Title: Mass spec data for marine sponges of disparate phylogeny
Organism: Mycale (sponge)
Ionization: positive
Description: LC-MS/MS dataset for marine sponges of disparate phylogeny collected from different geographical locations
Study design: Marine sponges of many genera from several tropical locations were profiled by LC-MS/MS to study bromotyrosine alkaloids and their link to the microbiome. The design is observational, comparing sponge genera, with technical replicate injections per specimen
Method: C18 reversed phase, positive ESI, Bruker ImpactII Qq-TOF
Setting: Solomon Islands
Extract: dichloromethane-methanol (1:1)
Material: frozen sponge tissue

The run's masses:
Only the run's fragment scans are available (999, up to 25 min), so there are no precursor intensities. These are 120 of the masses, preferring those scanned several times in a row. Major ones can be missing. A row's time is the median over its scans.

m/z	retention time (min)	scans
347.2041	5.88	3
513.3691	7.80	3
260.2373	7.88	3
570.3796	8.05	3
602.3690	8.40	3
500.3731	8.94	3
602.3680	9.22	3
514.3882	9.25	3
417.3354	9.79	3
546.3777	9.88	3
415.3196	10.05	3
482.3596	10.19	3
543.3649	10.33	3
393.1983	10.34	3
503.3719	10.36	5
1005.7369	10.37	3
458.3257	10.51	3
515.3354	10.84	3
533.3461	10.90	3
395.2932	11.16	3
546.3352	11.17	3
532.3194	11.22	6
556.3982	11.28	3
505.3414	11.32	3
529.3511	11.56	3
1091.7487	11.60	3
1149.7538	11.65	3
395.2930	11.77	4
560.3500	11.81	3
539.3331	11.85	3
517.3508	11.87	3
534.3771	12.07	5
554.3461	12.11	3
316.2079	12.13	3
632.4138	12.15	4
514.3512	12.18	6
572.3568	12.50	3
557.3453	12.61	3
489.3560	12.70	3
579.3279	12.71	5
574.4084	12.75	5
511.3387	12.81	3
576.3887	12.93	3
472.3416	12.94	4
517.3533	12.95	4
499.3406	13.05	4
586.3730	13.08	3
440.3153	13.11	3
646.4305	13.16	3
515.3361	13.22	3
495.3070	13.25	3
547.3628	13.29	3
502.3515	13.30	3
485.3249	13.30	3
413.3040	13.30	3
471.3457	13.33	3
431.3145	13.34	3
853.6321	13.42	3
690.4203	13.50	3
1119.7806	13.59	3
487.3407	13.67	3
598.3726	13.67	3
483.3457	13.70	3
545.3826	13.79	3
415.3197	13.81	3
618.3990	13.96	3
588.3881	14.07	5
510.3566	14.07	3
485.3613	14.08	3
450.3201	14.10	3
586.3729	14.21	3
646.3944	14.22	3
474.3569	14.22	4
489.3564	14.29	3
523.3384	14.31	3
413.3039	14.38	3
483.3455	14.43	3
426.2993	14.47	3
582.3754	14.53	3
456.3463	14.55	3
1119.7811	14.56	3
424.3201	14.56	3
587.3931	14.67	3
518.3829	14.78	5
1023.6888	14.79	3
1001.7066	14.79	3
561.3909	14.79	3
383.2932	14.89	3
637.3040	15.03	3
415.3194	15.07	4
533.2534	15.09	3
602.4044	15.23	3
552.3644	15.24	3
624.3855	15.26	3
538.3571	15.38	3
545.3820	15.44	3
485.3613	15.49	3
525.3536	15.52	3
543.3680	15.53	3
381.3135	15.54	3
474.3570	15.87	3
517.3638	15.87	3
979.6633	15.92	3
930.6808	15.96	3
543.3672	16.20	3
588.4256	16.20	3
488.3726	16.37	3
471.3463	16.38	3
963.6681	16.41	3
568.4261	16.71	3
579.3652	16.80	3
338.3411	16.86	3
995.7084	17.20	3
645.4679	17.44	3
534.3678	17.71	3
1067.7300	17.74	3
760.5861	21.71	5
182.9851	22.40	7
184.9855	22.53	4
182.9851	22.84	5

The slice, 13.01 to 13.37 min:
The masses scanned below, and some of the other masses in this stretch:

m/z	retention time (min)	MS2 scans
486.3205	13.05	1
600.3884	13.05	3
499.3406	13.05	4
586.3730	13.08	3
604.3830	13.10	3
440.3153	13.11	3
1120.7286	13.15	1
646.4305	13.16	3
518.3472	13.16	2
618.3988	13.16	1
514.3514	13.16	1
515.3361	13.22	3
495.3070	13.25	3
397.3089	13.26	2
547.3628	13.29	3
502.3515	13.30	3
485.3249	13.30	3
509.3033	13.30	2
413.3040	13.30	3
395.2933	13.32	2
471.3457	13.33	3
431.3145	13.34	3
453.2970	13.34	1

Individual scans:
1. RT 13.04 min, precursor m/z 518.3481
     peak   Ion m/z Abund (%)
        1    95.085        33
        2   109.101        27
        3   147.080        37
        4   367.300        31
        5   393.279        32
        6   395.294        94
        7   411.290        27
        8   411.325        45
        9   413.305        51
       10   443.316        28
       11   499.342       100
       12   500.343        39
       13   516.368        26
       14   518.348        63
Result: Losses from the precursor: C2H5NO2 to 443.316. Small ions: 109.101 C8H13+, 95.085 C7H11+. Formula: undetermined. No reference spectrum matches.

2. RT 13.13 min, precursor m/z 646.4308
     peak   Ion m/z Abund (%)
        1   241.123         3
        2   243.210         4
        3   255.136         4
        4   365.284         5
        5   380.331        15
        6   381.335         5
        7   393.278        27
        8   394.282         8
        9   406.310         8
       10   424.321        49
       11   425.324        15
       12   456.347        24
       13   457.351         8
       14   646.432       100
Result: Candidate ion formulas, none certain: C37H60NO8+ 0.33. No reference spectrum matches.

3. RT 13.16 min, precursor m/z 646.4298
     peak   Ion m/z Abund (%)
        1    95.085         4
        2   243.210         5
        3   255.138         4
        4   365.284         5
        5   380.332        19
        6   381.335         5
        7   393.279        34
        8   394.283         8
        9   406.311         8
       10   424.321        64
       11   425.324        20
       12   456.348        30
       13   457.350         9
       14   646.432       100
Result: Small ions: 95.085 C7H11+. Candidate ion formulas, none certain: C37H60NO8+ 0.32. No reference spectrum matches.

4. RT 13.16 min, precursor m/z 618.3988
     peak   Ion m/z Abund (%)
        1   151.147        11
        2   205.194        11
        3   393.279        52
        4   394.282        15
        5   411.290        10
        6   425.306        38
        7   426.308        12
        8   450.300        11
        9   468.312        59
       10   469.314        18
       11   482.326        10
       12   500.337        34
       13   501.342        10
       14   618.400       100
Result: Likely formula C35H55NO8 ([M+H]+, ion C35H56NO8+).
Peak formulas, by exact mass:
- 618.400 C35H56NO8+ (precursor)
- 500.337 C30H46NO5+
- 482.326 C30H44NO4+
- 468.312 C29H42NO4+
- 425.306 C28H41O3+
- 411.290 C27H39O3+
- 393.279 C27H37O2+

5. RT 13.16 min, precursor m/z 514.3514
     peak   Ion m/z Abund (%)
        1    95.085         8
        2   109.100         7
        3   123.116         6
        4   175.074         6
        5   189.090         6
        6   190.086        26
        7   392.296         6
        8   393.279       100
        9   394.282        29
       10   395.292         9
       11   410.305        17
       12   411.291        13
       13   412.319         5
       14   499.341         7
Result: Likely formula C31H47NO5 ([M+H]+, ion C31H48NO5+).
Peak formulas, by exact mass:
- 412.319 C27H42NO2+
- 410.305 C27H40NO2+
- 395.292 C27H39O2+
- 393.279 C27H37O2+
- 392.296 C27H38NO+
- 190.086 C11H12NO2+
- 189.090 C12H13O2+
- 175.074 C11H11O2+
- 109.100 C8H13+
- 95.085 C7H11+

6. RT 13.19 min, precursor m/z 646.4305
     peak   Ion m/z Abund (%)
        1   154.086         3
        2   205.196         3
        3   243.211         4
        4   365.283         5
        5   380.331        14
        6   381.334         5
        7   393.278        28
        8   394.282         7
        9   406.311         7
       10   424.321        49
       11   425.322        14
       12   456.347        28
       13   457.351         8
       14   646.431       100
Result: Candidate ion formulas, none certain: C37H60NO8+ 0.30. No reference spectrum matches.

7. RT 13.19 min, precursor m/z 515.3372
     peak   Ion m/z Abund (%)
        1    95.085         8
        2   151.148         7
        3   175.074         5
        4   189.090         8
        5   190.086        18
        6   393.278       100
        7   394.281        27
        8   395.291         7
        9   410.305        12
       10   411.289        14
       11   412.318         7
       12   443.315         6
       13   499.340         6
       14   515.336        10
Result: Likely formula C31H46O6 ([M+H]+, ion C31H47O6+).
Possible structures for C31H46O6 [M+H]+ (probability):
- CCC1(C)CCCC2(C)C1CCC1(C)C2CC(OC(=O)CC(C)O)C2(C)C3=C(C=CC12)C(C)(O)OC3=O (in silico), p=0.07
- CC(O)CC(=O)OC1CC2C3(C)CCCC4(CC4C)C3CCC2(C)C2CC(O)C3=C(C(=O)OC3C)C12C, p=0.04
- none of these, p=0.89
Peak formulas, by exact mass:
- 515.336 C31H47O6+ (precursor)
- 443.315 C28H43O4+
- 411.289 C27H39O3+
- 395.291 C27H39O2+
- 393.278 C27H37O2+
- 189.090 C12H13O2+
- 175.074 C11H11O2+
- 95.085 C7H11+

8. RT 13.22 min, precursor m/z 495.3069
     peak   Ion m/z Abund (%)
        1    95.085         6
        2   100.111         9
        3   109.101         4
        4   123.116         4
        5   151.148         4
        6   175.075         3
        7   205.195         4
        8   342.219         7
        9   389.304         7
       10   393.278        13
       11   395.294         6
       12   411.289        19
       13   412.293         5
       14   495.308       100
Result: Small ions: 109.101 C8H13+, 100.111 C6H14N+, 95.085 C7H11+. Formula: undetermined. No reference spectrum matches.

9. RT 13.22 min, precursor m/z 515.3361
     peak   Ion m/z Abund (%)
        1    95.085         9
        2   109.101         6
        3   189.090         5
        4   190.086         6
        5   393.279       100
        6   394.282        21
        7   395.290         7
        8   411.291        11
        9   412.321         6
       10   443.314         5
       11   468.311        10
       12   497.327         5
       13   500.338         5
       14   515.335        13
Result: Likely formula C31H46O6 ([M+H]+, ion C31H47O6+).
Possible structures for C31H46O6 [M+H]+ (probability):
- CCC1(C)CCCC2(C)C1CCC1(C)C2CC(OC(=O)CC(C)O)C2(C)C3=C(C=CC12)C(C)(O)OC3=O (in silico), p=0.07
- CC(O)CC(=O)OC1CC2C3(C)CCCC4(CC4C)C3CCC2(C)C2CC(O)C3=C(C(=O)OC3C)C12C, p=0.04
- none of these, p=0.89
Peak formulas, by exact mass:
- 515.335 C31H47O6+ (precursor)
- 497.327 C31H45O5+
- 443.314 C28H43O4+
- 411.291 C27H39O3+
- 393.279 C27H37O2+
- 189.090 C12H13O2+
- 109.101 C8H13+
- 95.085 C7H11+

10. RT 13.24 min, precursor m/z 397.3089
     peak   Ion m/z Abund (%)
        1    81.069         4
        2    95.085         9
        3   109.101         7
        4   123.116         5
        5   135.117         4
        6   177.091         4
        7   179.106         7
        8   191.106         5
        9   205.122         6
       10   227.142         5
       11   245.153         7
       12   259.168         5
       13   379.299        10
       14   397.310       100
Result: Ion formula probably C27H41O2+.
Peak formulas, by exact mass:
- 397.310 C27H41O2+ (precursor)
- 379.299 C27H39O+
- 259.168 C17H23O2+
- 245.153 C16H21O2+
- 227.142 C16H19O+
- 205.122 C13H17O2+
- 191.106 C12H15O2+
- 179.106 C11H15O2+
- 177.091 C11H13O2+
- 109.101 C8H13+
- 95.085 C7H11+
- 81.069 C6H9+

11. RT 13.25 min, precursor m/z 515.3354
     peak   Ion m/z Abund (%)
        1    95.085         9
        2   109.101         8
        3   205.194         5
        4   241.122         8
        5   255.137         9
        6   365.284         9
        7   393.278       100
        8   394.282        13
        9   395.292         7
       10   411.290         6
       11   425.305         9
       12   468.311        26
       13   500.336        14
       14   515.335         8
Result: Likely formula C31H46O6 ([M+H]+, ion C31H47O6+).
Possible structures for C31H46O6 [M+H]+ (probability):
- CCC1(C)CCCC2(C)C1CCC1(C)C2CC(OC(=O)CC(C)O)C2(C)C3=C(C=CC12)C(C)(O)OC3=O (in silico), p=0.07
- CC(O)CC(=O)OC1CC2C3(C)CCCC4(CC4C)C3CCC2(C)C2CC(O)C3=C(C(=O)OC3C)C12C, p=0.04
- none of these, p=0.89
Peak formulas, by exact mass:
- 515.335 C31H47O6+ (precursor)
- 425.305 C28H41O3+
- 411.290 C27H39O3+
- 395.292 C27H39O2+
- 393.278 C27H37O2+
- 365.284 C26H37O+
- 255.137 C17H19O2+
- 241.122 C16H17O2+
- 109.101 C8H13+
- 95.085 C7H11+

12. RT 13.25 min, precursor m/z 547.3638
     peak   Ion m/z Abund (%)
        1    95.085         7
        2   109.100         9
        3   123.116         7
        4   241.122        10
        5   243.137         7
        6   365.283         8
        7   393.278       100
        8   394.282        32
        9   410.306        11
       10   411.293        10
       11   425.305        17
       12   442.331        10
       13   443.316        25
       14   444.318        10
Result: Likely formula C32H50O7 ([M+H]+, ion C32H51O7+). Some main peaks are unassigned, so the spectrum may be mixed.

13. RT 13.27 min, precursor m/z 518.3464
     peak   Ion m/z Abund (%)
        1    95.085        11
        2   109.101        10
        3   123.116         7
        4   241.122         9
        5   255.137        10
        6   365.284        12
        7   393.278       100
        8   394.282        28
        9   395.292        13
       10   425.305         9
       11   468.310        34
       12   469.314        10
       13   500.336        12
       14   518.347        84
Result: Formula only (level 4): ion C30H48NO6+; adduct uncertain.
Peak formulas, by exact mass:
- 518.347 C30H48NO6+ (precursor)
- 500.336 C30H46NO5+
- 468.310 C29H42NO4+
- 425.305 C28H41O3+
- 395.292 C27H39O2+
- 393.278 C27H37O2+
- 365.284 C26H37O+
- 255.137 C17H19O2+
- 241.122 C16H17O2+
- 109.101 C8H13+
- 95.085 C7H11+

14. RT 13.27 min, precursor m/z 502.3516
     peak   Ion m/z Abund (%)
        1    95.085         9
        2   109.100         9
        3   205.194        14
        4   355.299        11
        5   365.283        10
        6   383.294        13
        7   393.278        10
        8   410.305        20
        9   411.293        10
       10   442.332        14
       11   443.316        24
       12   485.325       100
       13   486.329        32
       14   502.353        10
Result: Ion formula C30H48NO5+; adduct and structure open.
Peak formulas, by exact mass:
- 502.353 C30H48NO5+ (precursor)
- 485.325 C30H45O5+
- 443.316 C28H43O4+
- 442.332 C28H44NO3+
- 410.305 C27H40NO2+
- 393.278 C27H37O2+
- 383.294 C26H39O2+
- 365.283 C26H37O+
- 355.299 C25H39O+
- 109.100 C8H13+
- 95.085 C7H11+

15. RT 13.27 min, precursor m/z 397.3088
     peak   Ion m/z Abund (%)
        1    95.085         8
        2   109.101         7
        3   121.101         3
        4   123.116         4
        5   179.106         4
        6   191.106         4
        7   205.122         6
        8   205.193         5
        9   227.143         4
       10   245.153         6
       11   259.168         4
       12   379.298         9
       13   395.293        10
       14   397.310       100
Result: Ion formula C27H41O2+; adduct and structure open.
Peak formulas, by exact mass:
- 397.310 C27H41O2+ (precursor)
- 379.298 C27H39O+
- 259.168 C17H23O2+
- 245.153 C16H21O2+
- 227.143 C16H19O+
- 205.122 C13H17O2+
- 191.106 C12H15O2+
- 179.106 C11H15O2+
- 109.101 C8H13+
- 95.085 C7H11+

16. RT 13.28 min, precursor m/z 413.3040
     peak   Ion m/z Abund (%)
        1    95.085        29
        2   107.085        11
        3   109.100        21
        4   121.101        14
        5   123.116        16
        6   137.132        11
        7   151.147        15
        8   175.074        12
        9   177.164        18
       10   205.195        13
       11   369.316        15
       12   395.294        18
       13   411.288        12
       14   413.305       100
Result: Ion formula C27H41O3+; adduct and structure open. Possibly formed in the source.
Peak formulas, by exact mass:
- 413.305 C27H41O3+ (precursor)
- 395.294 C27H39O2+
- 369.316 C26H41O+
- 177.164 C13H21+
- 175.074 C11H11O2+
- 109.100 C8H13+
- 107.085 C8H11+
- 95.085 C7H11+

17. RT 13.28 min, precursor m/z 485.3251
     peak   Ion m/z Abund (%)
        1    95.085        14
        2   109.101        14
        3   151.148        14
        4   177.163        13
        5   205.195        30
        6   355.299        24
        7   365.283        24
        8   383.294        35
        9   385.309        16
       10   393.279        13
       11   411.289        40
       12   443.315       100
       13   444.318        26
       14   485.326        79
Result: Likely formula C30H44O5 ([M+H]+, ion C30H45O5+).
Peak formulas, by exact mass:
- 485.326 C30H45O5+ (precursor)
- 443.315 C28H43O4+
- 411.289 C27H39O3+
- 393.279 C27H37O2+
- 385.309 C26H41O2+
- 383.294 C26H39O2+
- 365.283 C26H37O+
- 355.299 C25H39O+
- 177.163 C13H21+
- 109.101 C8H13+
- 95.085 C7H11+

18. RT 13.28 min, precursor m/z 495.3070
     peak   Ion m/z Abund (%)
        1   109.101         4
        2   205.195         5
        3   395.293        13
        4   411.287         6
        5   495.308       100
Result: Ion formula probably C29H44NaO5+.
Possible structures for C29H44O5 [M+Na]+ (probability):
- Phyllolactone C, CCC1(C)C(OC(C)=O)CCC2(C)C1CCC1(C)C2CC(O)C2(C)C3=C(CCC12)C(C)OC3=O, p=0.41
- none of these, p=0.59
Peak formulas, by exact mass:
- 495.308 C29H44NaO5+ (precursor)
- 109.101 C8H13+

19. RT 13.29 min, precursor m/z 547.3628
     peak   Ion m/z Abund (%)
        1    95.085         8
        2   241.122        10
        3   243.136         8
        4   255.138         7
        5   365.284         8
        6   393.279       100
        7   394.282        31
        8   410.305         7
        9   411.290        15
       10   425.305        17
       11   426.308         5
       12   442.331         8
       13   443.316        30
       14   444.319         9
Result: Likely formula C32H50O7 ([M+H]+, ion C32H51O7+). Some main peaks are unassigned, so the spectrum may be mixed.

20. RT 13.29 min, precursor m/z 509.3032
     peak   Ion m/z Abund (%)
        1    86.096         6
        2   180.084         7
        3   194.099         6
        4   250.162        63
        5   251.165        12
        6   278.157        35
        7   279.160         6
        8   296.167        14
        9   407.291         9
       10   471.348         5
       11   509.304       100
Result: Ion formula C30H46KO4+; adduct and structure open. This ion alone may not settle the call. Some main peaks are unassigned, so the spectrum may be mixed.

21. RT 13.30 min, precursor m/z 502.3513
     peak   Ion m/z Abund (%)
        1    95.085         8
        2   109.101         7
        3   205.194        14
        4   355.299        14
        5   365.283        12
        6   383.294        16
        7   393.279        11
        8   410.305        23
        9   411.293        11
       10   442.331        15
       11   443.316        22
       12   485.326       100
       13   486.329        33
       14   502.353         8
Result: Comes out with scan 17, and the two masses fit one molecule, C30H44O5, as [M+H]+ there and [M+NH4]+ here. That would make the ion C30H48NO5+.
Peak formulas, by exact mass:
- 502.353 C30H48NO5+ (precursor)
- 485.326 C30H45O5+
- 443.316 C28H43O4+
- 442.331 C28H44NO3+
- 410.305 C27H40NO2+
- 393.279 C27H37O2+
- 383.294 C26H39O2+
- 365.283 C26H37O+
- 355.299 C25H39O+
- 109.101 C8H13+
- 95.085 C7H11+

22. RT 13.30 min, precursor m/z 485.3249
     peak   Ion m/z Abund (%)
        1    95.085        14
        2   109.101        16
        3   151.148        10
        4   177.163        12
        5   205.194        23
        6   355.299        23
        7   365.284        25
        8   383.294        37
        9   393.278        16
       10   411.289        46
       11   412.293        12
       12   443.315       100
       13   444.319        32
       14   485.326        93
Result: Likely formula C30H44O5 ([M+H]+, ion C30H45O5+).
Peak formulas, by exact mass:
- 485.326 C30H45O5+ (precursor)
- 443.315 C28H43O4+
- 411.289 C27H39O3+
- 393.278 C27H37O2+
- 383.294 C26H39O2+
- 365.284 C26H37O+
- 355.299 C25H39O+
- 177.163 C13H21+
- 109.101 C8H13+
- 95.085 C7H11+

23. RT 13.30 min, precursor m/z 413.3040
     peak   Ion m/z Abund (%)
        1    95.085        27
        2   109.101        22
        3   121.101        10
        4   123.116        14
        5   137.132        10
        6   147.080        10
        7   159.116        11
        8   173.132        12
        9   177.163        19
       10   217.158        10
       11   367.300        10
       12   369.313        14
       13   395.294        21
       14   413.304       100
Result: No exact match. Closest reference: alphitolic acid, C=C(C)C1CCC2(C(=O)O)CCC3(C)C(CCC4C5(C)CC(O)C(O)C(C)(C)C5CCC43C)C12 ([M+H-H2O]+ 455.3520), shifted by -42.0470 (-C3H6). That gives C27H41O3+. The formula is firmer than the structure.
Peak formulas, by exact mass:
- 413.304 C27H41O3+ (precursor)
- 395.294 C27H39O2+
- 367.300 C26H39O+
- 177.163 C13H21+
- 173.132 C13H17+
- 159.116 C12H15+
- 109.101 C8H13+
- 95.085 C7H11+

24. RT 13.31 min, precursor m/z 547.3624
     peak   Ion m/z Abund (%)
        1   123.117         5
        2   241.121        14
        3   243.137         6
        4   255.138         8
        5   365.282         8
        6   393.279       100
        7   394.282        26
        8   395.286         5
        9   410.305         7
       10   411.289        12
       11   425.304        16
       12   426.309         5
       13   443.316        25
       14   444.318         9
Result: Likely formula C32H50O7 ([M+H]+, ion C32H51O7+). Some main peaks are unassigned, so the spectrum may be mixed.

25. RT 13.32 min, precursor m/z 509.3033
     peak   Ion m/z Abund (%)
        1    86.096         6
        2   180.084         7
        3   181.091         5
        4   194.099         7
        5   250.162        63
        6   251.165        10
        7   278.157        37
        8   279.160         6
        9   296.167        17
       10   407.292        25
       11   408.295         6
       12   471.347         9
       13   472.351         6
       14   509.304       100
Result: Ion formula C30H46KO4+; adduct and structure open. This ion alone may not settle the call.

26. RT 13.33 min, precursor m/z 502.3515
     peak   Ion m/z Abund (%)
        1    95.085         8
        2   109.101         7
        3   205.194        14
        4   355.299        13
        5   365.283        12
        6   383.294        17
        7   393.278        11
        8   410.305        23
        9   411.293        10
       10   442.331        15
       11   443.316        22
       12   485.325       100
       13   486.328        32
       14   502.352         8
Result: Comes out with scan 17, and together they fit one molecule, C30H44O5, as [M+H]+ there and [M+NH4]+ here. The ion is then C30H48NO5+.
Peak formulas, by exact mass:
- 502.352 C30H48NO5+ (precursor)
- 485.325 C30H45O5+
- 443.316 C28H43O4+
- 442.331 C28H44NO3+
- 410.305 C27H40NO2+
- 393.278 C27H37O2+
- 383.294 C26H39O2+
- 365.283 C26H37O+
- 355.299 C25H39O+
- 109.101 C8H13+
- 95.085 C7H11+

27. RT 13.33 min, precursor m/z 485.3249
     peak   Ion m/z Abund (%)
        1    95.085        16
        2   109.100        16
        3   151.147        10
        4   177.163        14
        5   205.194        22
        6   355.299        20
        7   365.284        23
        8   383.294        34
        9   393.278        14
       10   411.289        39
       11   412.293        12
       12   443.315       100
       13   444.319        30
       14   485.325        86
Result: Likely formula C30H44O5 ([M+H]+, ion C30H45O5+).
Peak formulas, by exact mass:
- 485.325 C30H45O5+ (precursor)
- 443.315 C28H43O4+
- 411.289 C27H39O3+
- 393.278 C27H37O2+
- 383.294 C26H39O2+
- 365.284 C26H37O+
- 355.299 C25H39O+
- 177.163 C13H21+
- 109.100 C8H13+
- 95.085 C7H11+

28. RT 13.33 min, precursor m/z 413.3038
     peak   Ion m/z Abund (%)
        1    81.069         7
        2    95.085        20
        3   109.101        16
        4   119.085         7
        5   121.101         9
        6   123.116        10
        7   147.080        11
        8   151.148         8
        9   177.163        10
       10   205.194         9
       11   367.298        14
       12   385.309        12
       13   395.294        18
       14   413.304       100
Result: Ion formula C27H41O3+; adduct and structure open.
Peak formulas, by exact mass:
- 413.304 C27H41O3+ (precursor)
- 395.294 C27H39O2+
- 385.309 C26H41O2+
- 367.298 C26H39O+
- 177.163 C13H21+
- 147.080 C10H11O+
- 119.085 C9H11+
- 109.101 C8H13+
- 95.085 C7H11+
- 81.069 C6H9+

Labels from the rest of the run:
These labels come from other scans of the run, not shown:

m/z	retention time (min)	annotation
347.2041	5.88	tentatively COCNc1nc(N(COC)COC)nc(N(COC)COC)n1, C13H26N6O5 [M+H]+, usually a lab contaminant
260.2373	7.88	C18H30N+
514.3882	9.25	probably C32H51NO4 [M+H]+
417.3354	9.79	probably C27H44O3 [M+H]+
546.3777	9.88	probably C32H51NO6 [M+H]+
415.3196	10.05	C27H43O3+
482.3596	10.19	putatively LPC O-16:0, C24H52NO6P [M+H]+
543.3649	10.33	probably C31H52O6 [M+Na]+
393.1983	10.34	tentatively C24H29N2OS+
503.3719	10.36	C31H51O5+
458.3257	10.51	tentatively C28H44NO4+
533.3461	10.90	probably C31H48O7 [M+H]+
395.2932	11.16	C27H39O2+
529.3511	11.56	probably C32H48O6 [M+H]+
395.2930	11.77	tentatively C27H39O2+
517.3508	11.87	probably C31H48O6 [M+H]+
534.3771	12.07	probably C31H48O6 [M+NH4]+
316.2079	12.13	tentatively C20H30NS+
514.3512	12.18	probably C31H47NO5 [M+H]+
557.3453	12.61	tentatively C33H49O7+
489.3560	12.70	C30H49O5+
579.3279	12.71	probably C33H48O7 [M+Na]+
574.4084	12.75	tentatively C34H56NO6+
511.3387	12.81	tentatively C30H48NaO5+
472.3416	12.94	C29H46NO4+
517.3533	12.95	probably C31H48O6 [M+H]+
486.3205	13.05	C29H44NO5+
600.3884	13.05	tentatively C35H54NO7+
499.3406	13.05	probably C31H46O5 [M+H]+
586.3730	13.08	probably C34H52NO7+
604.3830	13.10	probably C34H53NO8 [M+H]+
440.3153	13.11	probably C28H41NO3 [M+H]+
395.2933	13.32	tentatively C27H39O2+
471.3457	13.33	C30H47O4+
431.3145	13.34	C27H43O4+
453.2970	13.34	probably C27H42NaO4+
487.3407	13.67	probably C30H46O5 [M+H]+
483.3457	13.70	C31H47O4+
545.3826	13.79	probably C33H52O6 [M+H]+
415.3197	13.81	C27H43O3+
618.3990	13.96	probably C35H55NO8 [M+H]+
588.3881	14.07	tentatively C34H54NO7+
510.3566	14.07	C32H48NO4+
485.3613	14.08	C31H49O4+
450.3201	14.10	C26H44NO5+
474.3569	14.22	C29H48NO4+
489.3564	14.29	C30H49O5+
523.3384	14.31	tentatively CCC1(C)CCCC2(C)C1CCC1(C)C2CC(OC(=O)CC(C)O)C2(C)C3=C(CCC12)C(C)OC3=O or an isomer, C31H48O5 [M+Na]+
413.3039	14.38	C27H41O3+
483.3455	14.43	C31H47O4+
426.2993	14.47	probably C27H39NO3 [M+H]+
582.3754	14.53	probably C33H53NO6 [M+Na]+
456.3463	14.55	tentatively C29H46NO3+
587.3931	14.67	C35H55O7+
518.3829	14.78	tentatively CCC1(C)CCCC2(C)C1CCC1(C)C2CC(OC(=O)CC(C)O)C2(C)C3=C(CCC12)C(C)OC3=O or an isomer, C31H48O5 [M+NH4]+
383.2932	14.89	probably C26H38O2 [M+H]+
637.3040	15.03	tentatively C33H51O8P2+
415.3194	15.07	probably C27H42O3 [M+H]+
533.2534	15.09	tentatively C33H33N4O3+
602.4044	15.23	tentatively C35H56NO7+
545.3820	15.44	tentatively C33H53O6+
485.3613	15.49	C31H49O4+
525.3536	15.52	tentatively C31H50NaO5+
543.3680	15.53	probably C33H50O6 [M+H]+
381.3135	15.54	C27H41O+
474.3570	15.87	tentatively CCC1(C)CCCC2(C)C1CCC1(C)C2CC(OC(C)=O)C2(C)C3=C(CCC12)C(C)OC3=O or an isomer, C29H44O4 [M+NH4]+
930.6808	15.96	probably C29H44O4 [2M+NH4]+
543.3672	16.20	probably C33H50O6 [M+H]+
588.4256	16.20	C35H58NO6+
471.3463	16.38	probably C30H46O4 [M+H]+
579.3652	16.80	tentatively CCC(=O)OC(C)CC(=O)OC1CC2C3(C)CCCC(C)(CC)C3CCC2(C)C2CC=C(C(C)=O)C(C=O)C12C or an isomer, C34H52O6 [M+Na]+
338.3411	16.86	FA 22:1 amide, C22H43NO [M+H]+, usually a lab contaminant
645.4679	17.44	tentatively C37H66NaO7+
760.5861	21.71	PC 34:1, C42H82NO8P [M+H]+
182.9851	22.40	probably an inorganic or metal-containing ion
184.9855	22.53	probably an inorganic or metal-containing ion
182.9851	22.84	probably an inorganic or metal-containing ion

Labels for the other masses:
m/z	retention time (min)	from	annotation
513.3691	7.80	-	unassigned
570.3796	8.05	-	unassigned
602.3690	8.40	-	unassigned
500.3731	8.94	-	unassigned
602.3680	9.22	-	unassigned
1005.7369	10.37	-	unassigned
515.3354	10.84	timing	probably [M+H-H2O]+ of the molecule that gives 533.3461 (C31H48O7)
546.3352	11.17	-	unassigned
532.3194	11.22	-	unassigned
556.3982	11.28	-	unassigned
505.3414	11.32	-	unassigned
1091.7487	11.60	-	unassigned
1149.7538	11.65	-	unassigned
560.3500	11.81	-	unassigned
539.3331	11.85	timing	probably [M+Na]+ of the molecule that gives 517.3508 (C31H48O6)
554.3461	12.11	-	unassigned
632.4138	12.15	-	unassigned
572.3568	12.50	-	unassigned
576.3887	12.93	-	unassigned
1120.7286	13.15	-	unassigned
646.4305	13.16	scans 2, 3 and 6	unassigned
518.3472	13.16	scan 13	C30H48NO6+
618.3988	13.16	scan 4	probably C35H55NO8 [M+H]+
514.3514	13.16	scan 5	probably C31H47NO5 [M+H]+
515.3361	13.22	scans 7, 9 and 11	probably C31H46O6 [M+H]+
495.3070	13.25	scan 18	tentatively C29H44NaO5+
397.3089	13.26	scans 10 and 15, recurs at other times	tentatively C27H41O2+ (perhaps background, or a peak's tail)
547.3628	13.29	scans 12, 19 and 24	probably C32H50O7 [M+H]+ (the spectrum may be mixed)
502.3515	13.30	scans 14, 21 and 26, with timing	probably [M+NH4]+ of the molecule that gives 485.3249 (C30H44O5)
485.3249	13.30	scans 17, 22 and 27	probably C30H44O5 [M+H]+
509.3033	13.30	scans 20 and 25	probably C30H46KO4+ (the spectrum may be mixed)
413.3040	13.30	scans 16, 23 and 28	C27H41O3+
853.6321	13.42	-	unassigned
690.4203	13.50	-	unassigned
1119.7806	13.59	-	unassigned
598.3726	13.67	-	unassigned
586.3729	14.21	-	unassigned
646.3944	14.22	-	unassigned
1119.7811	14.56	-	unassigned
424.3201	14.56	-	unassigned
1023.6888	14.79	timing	probably [2M+Na]+ of the molecule that gives 518.3829 (C31H48O5)
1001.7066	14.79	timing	probably [2M+H]+ of the molecule that gives 518.3829 (C31H48O5)
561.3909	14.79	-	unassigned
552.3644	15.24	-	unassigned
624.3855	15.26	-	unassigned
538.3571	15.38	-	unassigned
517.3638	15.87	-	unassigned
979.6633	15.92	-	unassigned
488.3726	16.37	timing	probably [M+NH4]+ of the molecule that gives 471.3463 (C30H46O4)
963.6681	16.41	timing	probably [2M+Na]+ of the molecule that gives 471.3463 (C30H46O4)
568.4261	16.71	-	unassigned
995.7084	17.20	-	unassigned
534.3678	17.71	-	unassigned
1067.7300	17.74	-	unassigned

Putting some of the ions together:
- At 10.90 min, 2 masses probably come from one molecule, C31H48O7: 533.3461 [M+H]+ and 515.3354 [M+H-H2O]+.
- At 11.87 min, 2 masses probably come from one molecule, C31H48O6: 517.3508 [M+H]+ and 539.3331 [M+Na]+.
- At 13.30 min, 2 masses probably come from one molecule, C30H44O5: 485.3249 [M+H]+ and 502.3515 [M+NH4]+.
- At 14.78 min, 3 masses probably come from one molecule, tentatively CCC1(C)CCCC2(C)C1CCC1(C)C2CC(OC(=O)CC(C)O)C2(C)C3=C(CCC12)C(C)OC3=O or an isomer (C31H48O5): 518.3829 [M+NH4]+, 1001.7066 [2M+H]+ and 1023.6888 [2M+Na]+.
- At 16.38 min, 3 masses probably come from one molecule, C30H46O4: 471.3463 [M+H]+, 488.3726 [M+NH4]+ and 963.6681 [2M+Na]+.